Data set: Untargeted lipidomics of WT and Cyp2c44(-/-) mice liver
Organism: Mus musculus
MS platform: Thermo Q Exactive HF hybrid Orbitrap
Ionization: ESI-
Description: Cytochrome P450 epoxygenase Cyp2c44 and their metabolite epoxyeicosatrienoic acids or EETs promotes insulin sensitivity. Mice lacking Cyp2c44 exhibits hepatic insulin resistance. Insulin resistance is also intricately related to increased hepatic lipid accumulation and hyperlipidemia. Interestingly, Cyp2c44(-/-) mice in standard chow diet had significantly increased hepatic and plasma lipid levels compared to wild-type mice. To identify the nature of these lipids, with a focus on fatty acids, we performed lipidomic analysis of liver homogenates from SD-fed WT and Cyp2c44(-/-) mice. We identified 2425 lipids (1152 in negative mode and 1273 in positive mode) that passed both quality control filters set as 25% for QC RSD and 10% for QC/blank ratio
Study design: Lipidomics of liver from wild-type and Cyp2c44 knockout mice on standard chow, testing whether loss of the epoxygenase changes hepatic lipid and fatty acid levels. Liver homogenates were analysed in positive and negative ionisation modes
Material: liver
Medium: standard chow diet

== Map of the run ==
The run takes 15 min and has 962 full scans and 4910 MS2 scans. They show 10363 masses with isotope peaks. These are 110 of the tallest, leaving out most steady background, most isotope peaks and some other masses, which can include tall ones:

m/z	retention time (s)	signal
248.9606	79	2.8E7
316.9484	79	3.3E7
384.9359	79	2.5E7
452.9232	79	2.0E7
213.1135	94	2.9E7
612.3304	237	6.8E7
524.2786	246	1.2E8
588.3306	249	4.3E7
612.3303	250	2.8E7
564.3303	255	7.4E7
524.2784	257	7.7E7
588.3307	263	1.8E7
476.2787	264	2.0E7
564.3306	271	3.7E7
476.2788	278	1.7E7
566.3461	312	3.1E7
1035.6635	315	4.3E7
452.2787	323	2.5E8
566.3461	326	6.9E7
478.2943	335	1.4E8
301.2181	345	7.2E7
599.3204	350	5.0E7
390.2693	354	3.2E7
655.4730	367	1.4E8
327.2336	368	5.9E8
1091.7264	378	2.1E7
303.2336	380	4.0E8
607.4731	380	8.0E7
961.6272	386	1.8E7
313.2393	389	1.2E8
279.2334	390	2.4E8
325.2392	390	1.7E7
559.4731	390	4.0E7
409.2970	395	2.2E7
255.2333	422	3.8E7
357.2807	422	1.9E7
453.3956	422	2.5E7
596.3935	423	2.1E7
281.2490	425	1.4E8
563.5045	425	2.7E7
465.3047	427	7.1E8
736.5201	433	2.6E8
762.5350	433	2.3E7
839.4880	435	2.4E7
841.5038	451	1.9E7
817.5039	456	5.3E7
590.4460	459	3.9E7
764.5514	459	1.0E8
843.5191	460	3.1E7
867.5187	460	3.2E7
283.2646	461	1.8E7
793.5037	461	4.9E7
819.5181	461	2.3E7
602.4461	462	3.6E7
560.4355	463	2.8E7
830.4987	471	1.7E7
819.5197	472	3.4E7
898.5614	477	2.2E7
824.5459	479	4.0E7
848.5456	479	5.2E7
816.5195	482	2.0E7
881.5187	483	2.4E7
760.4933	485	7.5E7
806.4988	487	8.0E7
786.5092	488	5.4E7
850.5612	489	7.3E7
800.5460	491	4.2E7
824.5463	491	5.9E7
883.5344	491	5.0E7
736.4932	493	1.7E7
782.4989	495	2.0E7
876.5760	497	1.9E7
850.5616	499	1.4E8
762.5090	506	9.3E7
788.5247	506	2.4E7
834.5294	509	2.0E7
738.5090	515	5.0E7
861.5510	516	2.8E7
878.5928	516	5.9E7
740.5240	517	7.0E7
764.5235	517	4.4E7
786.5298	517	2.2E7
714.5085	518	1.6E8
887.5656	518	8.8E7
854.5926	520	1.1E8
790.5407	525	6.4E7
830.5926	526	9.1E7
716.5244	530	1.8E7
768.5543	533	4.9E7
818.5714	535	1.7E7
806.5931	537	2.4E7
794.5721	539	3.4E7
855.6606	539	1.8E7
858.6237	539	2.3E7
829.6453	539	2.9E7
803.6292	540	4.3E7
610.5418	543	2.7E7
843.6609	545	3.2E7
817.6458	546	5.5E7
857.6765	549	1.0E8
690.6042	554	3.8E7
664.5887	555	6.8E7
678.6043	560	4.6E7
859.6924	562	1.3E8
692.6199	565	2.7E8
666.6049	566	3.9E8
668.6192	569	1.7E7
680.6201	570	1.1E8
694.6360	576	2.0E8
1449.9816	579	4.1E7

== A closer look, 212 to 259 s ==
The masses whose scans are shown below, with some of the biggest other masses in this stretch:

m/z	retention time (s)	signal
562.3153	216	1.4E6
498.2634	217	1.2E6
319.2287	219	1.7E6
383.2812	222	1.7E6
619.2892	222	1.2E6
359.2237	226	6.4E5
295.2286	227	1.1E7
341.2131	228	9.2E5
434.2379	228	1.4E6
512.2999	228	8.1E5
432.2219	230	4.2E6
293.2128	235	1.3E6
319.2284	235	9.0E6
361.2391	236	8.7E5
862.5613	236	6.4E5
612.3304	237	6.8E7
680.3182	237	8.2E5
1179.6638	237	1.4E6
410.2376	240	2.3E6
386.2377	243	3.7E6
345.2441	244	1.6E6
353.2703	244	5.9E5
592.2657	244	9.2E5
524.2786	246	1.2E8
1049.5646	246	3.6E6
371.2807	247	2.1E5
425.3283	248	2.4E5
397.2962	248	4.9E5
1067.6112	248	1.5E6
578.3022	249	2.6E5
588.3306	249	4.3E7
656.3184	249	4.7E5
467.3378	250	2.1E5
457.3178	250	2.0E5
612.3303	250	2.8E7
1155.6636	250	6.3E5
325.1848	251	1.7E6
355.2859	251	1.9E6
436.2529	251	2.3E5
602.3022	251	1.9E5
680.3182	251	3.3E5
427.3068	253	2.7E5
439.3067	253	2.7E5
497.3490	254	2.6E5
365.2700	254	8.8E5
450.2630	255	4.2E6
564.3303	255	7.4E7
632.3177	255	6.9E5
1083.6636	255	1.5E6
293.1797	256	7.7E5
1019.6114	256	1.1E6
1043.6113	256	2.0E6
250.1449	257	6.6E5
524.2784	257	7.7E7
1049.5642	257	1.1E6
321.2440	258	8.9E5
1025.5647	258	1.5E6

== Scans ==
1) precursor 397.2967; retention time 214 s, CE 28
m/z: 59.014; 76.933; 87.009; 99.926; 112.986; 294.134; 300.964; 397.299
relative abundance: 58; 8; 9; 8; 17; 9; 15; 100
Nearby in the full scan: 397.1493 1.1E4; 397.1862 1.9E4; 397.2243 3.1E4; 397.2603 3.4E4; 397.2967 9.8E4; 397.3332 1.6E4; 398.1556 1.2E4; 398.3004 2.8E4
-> Ion formula probably C23H41O5-. A better scan would help confirm this. Estimated probability 0.83. The spectrum may be mixed.
Peaks:
m/z 397.299 C23H41O5- (precursor)
m/z 87.009 C3H3O3-
m/z 59.014 C2H3O2-

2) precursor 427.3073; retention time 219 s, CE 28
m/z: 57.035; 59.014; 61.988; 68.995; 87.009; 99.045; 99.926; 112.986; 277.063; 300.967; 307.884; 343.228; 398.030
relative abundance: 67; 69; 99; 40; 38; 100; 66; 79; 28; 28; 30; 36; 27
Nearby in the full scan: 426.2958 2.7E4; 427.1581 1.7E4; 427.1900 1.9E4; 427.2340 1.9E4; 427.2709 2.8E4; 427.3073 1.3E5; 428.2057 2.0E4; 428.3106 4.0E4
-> Ion formula probably C24H43O6-. This ion alone may not settle the call.

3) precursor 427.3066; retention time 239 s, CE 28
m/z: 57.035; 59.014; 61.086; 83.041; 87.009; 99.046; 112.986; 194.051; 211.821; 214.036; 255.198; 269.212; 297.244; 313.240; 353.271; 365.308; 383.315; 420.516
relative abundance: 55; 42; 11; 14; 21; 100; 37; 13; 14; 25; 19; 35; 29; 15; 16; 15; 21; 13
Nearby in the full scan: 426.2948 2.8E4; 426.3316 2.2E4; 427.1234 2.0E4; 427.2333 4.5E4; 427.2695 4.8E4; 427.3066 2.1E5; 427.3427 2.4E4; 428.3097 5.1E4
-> Formula candidates: C24H43O6-, score 0.88. Assuming C24H43O6-: fragments: 365.308 C23H41O3-, 353.271 C21H37O4-, 297.244 C18H33O3-, 269.212 C16H29O3-, 255.198 C15H27O3-, 99.046 C5H7O2-, 87.009 C3H3O3-, 59.014 C2H3O2-, 57.035 C3H5O-. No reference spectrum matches.

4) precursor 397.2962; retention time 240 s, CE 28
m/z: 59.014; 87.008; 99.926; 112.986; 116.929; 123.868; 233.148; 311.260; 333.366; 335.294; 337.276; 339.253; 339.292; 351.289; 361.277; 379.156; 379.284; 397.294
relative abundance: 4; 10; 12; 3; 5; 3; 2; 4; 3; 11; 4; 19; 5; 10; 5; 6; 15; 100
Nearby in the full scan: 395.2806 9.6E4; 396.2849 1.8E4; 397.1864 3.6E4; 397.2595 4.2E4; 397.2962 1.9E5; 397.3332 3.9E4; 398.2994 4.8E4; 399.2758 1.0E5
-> Ion formula C23H41O5-; adduct and structure open. A better scan would help confirm this.

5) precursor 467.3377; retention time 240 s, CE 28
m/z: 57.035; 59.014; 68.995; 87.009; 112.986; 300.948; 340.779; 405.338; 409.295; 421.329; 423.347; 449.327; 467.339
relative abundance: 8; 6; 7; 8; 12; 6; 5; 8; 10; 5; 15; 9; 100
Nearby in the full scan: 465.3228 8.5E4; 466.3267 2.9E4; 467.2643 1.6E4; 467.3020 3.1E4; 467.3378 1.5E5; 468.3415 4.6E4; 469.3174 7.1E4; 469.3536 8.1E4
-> Ion formula probably C27H47O6-. Estimated probability 0.86.
Peaks:
m/z 467.339 C27H47O6- (precursor)
m/z 449.327 C27H45O5- (H2O lost)
m/z 423.347 C26H47O4- (CO2 lost)
m/z 409.295 C24H41O5- (C3H6O lost)
m/z 405.338 C26H45O3- (CH2O3 lost)
m/z 87.009 C3H3O3-
m/z 59.014 C2H3O2-
m/z 57.035 C3H5O-

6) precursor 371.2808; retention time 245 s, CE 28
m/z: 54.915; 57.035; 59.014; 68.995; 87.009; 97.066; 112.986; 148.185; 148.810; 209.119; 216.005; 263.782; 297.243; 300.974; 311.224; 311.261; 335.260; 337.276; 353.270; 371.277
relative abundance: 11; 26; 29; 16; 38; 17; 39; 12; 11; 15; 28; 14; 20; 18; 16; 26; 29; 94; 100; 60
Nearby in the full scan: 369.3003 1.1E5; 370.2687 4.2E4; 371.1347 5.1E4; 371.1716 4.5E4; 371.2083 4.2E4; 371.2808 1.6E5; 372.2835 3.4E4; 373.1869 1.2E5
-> Losses from the precursor: H2O to 353.270, 2 H2O to 335.260. Low-mass fragments fit 97.066 C6H9O-, 87.009 C3H3O3-, 59.014 C2H3O2-, 57.035 C3H5O-. No confident formula. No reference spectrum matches.

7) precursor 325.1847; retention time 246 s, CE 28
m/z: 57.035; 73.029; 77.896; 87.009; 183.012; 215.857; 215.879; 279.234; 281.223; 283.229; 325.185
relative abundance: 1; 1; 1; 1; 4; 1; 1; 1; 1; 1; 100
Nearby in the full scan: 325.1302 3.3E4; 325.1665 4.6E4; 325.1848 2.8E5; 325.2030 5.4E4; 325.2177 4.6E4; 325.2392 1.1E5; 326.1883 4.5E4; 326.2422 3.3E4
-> Ion formula probably C18H29O3S-. The spectrum may be mixed.

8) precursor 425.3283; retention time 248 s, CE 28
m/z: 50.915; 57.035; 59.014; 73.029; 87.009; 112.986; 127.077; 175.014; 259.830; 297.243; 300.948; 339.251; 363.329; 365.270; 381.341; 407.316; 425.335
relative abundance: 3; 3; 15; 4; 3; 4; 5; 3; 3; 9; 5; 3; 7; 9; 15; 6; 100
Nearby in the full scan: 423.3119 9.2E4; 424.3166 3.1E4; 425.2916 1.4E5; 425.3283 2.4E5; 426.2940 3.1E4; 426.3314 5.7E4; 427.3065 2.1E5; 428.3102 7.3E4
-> Low-mass fragments fit 127.077 C7H11O2-, 87.009 C3H3O3-, 59.014 C2H3O2-, 57.035 C3H5O-. No confident formula. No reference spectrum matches.

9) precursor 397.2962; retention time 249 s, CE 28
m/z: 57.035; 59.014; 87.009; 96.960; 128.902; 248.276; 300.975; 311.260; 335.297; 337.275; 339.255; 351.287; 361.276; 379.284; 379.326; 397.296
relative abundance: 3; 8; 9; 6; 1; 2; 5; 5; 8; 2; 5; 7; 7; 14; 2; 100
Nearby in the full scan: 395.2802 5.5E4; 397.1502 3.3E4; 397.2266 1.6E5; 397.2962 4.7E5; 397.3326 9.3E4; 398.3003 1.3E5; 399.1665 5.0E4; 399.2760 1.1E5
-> Ion formula C23H41O5-; adduct and structure open. Estimated probability 0.99.
Peaks:
m/z 397.296 C23H41O5- (precursor)
m/z 361.276 C23H37O3- (2 H2O lost)
m/z 339.255 C20H35O4- (C3H6O lost)
m/z 337.275 C21H37O3- (C2H4O2 lost)
m/z 335.297 C22H39O2- (CH2O3 lost)
m/z 311.260 C19H35O3- (C4H6O2 lost)
m/z 87.009 C3H3O3-
m/z 59.014 C2H3O2-
m/z 57.035 C3H5O-

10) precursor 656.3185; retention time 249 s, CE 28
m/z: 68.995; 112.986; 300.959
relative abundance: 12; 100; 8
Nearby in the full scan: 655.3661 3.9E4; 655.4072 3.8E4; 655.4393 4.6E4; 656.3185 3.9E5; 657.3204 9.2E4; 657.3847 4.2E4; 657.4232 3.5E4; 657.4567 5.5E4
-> Ion formula probably C30H52NNaO11P-. This ion alone may not settle the call. Estimated probability 0.71.
Peaks:
m/z 112.986 C2H2NaO4-

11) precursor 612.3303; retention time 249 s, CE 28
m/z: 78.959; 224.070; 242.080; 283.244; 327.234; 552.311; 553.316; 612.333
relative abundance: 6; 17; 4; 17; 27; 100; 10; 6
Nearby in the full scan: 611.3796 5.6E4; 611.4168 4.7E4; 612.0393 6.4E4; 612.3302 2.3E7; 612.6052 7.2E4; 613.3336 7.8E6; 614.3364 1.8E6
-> Lipid: LPC 22:6 (C30H50NO7P, [M+HCOO]-). The chain is known only by its carbons and double bonds.
Peaks:
m/z 612.333 C31H51NO9P- (precursor)
m/z 552.311 C29H47NO7P- (C2H4O2 lost)
m/z 327.234 C22H31O2-
m/z 283.244 C21H31-
m/z 242.080 C7H17NO6P-
m/z 224.070 C7H15NO5P-
m/z 78.959 O3P-

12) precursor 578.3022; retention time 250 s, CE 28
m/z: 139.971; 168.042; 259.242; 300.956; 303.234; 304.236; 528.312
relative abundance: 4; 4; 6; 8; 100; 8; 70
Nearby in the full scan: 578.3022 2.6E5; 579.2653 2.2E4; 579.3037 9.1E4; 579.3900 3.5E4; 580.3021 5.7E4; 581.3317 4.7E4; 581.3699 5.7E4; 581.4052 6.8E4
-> Ion C28H50ClNO7P-, likely [M+Cl]- of C28H50NO7P; structure open. Estimated probability 0.78. Class: Glycerophospholipids.
Peaks:
m/z 303.234 C20H31O2-

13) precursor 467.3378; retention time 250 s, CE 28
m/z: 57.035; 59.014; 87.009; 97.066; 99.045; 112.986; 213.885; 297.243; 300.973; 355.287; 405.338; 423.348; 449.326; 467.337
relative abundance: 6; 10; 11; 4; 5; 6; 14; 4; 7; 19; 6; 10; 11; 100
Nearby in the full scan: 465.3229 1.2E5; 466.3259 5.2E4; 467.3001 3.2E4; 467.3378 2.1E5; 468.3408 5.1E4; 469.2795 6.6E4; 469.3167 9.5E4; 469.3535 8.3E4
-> Ion formula probably C27H47O6-. Estimated probability 0.77.
Peaks:
m/z 467.337 C27H47O6- (precursor)
m/z 449.326 C27H45O5- (H2O lost)
m/z 423.348 C26H47O4- (CO2 lost)
m/z 405.338 C26H45O3- (CH2O3 lost)
m/z 355.287 C21H39O4-
m/z 297.243 C18H33O3-
m/z 99.045 C5H7O2-
m/z 97.066 C6H9O-
m/z 87.009 C3H3O3-
m/z 59.014 C2H3O2-
m/z 57.035 C3H5O-

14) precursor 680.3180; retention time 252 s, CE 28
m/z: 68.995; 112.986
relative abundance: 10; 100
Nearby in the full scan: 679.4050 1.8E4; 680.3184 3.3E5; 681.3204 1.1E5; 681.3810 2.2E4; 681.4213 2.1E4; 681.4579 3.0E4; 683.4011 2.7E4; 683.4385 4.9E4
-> Comes out with scan 11, and the two masses fit one molecule, C30H50NO7P, as [M+HCOO]- there and [M+HCOO+HCOONa]- here. The ion is then C32H52NNaO11P-.
Peaks:
m/z 112.986 C2H2NaO4-

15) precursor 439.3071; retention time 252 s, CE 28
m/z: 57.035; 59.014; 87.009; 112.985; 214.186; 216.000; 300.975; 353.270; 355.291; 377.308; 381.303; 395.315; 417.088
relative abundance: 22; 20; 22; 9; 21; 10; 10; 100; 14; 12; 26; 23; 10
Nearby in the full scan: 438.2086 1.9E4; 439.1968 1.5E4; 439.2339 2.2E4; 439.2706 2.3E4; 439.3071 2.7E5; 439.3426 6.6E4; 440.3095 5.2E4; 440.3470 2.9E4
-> Formula candidates: C25H43O6-, score 0.89. Assuming C25H43O6-: assigned ions: 381.303 C23H41O4-, 377.308 C24H41O3-, 353.270 C21H37O4-, 87.009 C3H3O3-, 59.014 C2H3O2-, 57.035 C3H5O-. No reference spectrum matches.

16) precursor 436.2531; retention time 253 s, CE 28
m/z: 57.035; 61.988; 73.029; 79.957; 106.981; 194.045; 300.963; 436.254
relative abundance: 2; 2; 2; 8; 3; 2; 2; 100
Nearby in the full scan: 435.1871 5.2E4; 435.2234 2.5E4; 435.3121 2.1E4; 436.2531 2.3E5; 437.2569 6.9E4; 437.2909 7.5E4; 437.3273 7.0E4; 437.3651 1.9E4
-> Ion formula probably C24H38NO4S-. A better scan would help confirm this. Estimated probability 0.77.
Peaks:
m/z 436.254 C24H38NO4S- (precursor)
m/z 194.045 C9H8NO4-
m/z 106.981 C2H3O3S-
m/z 73.029 C3H5O2-
m/z 57.035 C3H5O-

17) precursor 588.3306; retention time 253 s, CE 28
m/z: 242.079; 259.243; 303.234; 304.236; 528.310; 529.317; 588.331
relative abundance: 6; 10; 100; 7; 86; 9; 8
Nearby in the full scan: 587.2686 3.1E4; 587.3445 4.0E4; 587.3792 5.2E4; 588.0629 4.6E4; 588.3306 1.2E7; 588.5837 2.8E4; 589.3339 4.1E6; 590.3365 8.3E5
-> Appears at about the same time as scan 12, and together they fit one molecule, C28H50NO7P, as [M+Cl]- there and [M+HCOO]- here. Lipid: LPC 20:4 (C28H50NO7P, [M+HCOO]-).
Peaks:
m/z 588.331 C29H51NO9P- (precursor)
m/z 528.310 C27H47NO7P- (C2H4O2 lost)
m/z 303.234 C20H31O2-
m/z 259.243 C19H31-
m/z 242.079 C7H17NO6P-

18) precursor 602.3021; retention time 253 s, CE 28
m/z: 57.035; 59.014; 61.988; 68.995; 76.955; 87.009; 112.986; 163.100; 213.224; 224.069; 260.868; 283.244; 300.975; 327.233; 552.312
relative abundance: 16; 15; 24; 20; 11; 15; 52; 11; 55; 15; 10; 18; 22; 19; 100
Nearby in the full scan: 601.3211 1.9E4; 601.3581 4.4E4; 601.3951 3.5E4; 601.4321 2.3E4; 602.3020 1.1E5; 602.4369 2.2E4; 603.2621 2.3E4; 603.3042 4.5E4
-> Appears at about the same time as scan 11, and together they fit one molecule, C30H50NO7P, as [M+HCOO]- there and [M+Cl]- here. The ion is then C30H50ClNO7P-.

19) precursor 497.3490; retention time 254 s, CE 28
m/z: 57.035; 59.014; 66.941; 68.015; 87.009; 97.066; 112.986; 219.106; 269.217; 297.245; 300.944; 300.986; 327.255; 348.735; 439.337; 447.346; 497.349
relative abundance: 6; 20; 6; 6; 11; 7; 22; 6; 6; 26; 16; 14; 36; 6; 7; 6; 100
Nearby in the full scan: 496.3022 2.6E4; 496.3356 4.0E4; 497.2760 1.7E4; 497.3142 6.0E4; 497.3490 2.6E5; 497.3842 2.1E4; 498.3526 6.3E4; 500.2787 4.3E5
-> Low-mass fragments fit 97.066 C6H9O-, 87.009 C3H3O3-, 59.014 C2H3O2-, 57.035 C3H5O-. No confident formula. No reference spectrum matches.

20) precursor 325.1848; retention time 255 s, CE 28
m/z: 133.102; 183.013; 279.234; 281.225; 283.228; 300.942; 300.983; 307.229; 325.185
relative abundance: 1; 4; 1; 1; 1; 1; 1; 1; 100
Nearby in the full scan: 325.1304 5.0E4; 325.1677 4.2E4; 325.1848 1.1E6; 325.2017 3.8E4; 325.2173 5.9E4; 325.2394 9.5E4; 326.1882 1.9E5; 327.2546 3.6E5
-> Ion formula probably C18H29O3S-.

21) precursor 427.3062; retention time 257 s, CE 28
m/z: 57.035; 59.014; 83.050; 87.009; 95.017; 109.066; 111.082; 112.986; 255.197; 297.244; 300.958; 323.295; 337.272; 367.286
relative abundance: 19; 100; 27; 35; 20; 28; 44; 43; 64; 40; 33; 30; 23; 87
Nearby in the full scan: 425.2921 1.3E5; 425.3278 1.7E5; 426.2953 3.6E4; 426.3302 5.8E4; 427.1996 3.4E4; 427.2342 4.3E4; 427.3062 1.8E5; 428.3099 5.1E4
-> Ion formula C24H43O6-; adduct and structure open. A better scan would help confirm this. Estimated probability 0.92.
Peaks:
m/z 367.286 C22H39O4- (C2H4O2 lost)
m/z 323.295 C21H39O2-
m/z 297.244 C18H33O3-
m/z 255.197 C15H27O3-
m/z 111.082 C7H11O-
m/z 109.066 C7H9O-
m/z 87.009 C3H3O3-
m/z 83.050 C5H7O-
m/z 59.014 C2H3O2-
m/z 57.035 C3H5O-

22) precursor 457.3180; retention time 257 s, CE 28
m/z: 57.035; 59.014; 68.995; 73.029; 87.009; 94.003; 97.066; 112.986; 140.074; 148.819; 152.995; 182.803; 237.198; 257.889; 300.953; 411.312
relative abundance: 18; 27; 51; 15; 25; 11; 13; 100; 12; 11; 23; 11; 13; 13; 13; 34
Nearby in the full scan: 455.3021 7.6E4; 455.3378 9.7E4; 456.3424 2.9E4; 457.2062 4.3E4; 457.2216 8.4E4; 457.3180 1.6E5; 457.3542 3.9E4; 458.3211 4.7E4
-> Ion formula probably C25H45O7-. Some main peaks are unassigned, so the spectrum may be mixed. The spectrum may be mixed.

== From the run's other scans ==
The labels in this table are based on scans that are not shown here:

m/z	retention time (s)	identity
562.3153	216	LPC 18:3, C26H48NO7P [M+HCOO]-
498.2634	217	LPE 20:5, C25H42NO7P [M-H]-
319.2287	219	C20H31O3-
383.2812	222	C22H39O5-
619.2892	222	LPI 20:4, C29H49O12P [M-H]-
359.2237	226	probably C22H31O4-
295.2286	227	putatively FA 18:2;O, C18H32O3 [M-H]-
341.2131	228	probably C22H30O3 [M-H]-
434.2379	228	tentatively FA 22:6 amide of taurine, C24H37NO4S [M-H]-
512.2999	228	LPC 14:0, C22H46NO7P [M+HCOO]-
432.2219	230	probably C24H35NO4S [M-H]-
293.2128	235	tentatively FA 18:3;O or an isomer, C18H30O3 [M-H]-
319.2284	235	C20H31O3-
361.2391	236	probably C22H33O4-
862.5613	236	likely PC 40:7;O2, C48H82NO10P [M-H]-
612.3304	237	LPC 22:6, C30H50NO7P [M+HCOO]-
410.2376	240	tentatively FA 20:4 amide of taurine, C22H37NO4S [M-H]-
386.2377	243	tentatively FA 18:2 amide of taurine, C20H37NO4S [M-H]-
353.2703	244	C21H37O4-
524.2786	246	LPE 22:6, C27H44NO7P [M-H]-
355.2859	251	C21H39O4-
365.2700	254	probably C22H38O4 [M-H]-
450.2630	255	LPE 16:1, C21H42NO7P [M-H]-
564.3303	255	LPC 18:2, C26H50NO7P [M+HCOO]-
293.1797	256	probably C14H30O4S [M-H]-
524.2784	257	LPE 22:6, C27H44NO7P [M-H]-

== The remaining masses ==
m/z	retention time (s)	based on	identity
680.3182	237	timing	probably [M+HCOO+HCOONa]- of the molecule that gives 612.3304 (LPC 22:6)
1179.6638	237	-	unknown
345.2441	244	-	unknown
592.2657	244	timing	probably [M-H+HCOONa]- of the molecule that gives 524.2786 (LPE 22:6)
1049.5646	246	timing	probably [2M-H]- of the molecule that gives 524.2786 (LPE 22:6)
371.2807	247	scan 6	unknown
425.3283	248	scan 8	unknown
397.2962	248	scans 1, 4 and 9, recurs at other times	tentatively C23H41O5- (the spectrum may be mixed) (perhaps background, or a peak's tail)
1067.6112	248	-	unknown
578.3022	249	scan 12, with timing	probably [M+Cl]- of the molecule that gives 588.3306 (LPC 20:4)
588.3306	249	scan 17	LPC 20:4, C28H50NO7P [M+HCOO]-
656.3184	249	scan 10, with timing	probably [M+HCOO+HCOONa]- of the molecule that gives 588.3306 (LPC 20:4)
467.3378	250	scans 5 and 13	tentatively C27H47O6-
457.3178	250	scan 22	tentatively C25H45O7- (the spectrum may be mixed)
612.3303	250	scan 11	LPC 22:6, C30H50NO7P [M+HCOO]-
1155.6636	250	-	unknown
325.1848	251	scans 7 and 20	tentatively C18H29O3S- (the spectrum may be mixed)
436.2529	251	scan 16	tentatively C24H38NO4S-
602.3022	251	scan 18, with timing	probably [M+Cl]- of the molecule that gives 612.3303 (LPC 22:6)
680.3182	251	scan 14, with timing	probably [M+HCOO+HCOONa]- of the molecule that gives 612.3303 (LPC 22:6)
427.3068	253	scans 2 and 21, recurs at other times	tentatively C24H43O6- (perhaps background, or a peak's tail)
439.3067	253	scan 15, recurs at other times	unknown (perhaps background, or a peak's tail)
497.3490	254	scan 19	unknown
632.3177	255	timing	probably [M+HCOO+HCOONa]- of the molecule that gives 564.3303 (LPC 18:2)
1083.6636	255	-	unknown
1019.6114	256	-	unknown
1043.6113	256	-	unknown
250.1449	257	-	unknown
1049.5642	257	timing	probably [2M-H]- of the molecule that gives 524.2784 (LPE 22:6)
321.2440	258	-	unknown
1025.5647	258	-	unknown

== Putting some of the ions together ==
- At 237 s, 2 masses probably come from one molecule, LPC 22:6 (C30H50NO7P): 612.3304 [M+HCOO]- and 680.3182 [M+HCOO+HCOONa]-.
- At 246 s, 3 masses probably come from one molecule, LPE 22:6 (C27H44NO7P): 524.2786 [M-H]-, 592.2657 [M-H+HCOONa]- and 1049.5646 [2M-H]-.
- At 249 s, 3 masses probably come from one molecule, LPC 20:4 (C28H50NO7P): 588.3306 [M+HCOO]-, 578.3022 [M+Cl]- and 656.3184 [M+HCOO+HCOONa]-.
- At 250 s, 3 masses probably come from one molecule, LPC 22:6 (C30H50NO7P): 612.3303 [M+HCOO]-, 602.3022 [M+Cl]- and 680.3182 [M+HCOO+HCOONa]-.
- At 255 s, 2 masses probably come from one molecule, LPC 18:2 (C26H50NO7P): 564.3303 [M+HCOO]- and 632.3177 [M+HCOO+HCOONa]-.
- At 257 s, 2 masses probably come from one molecule, LPE 22:6 (C27H44NO7P): 524.2784 [M-H]- and 1049.5642 [2M-H]-.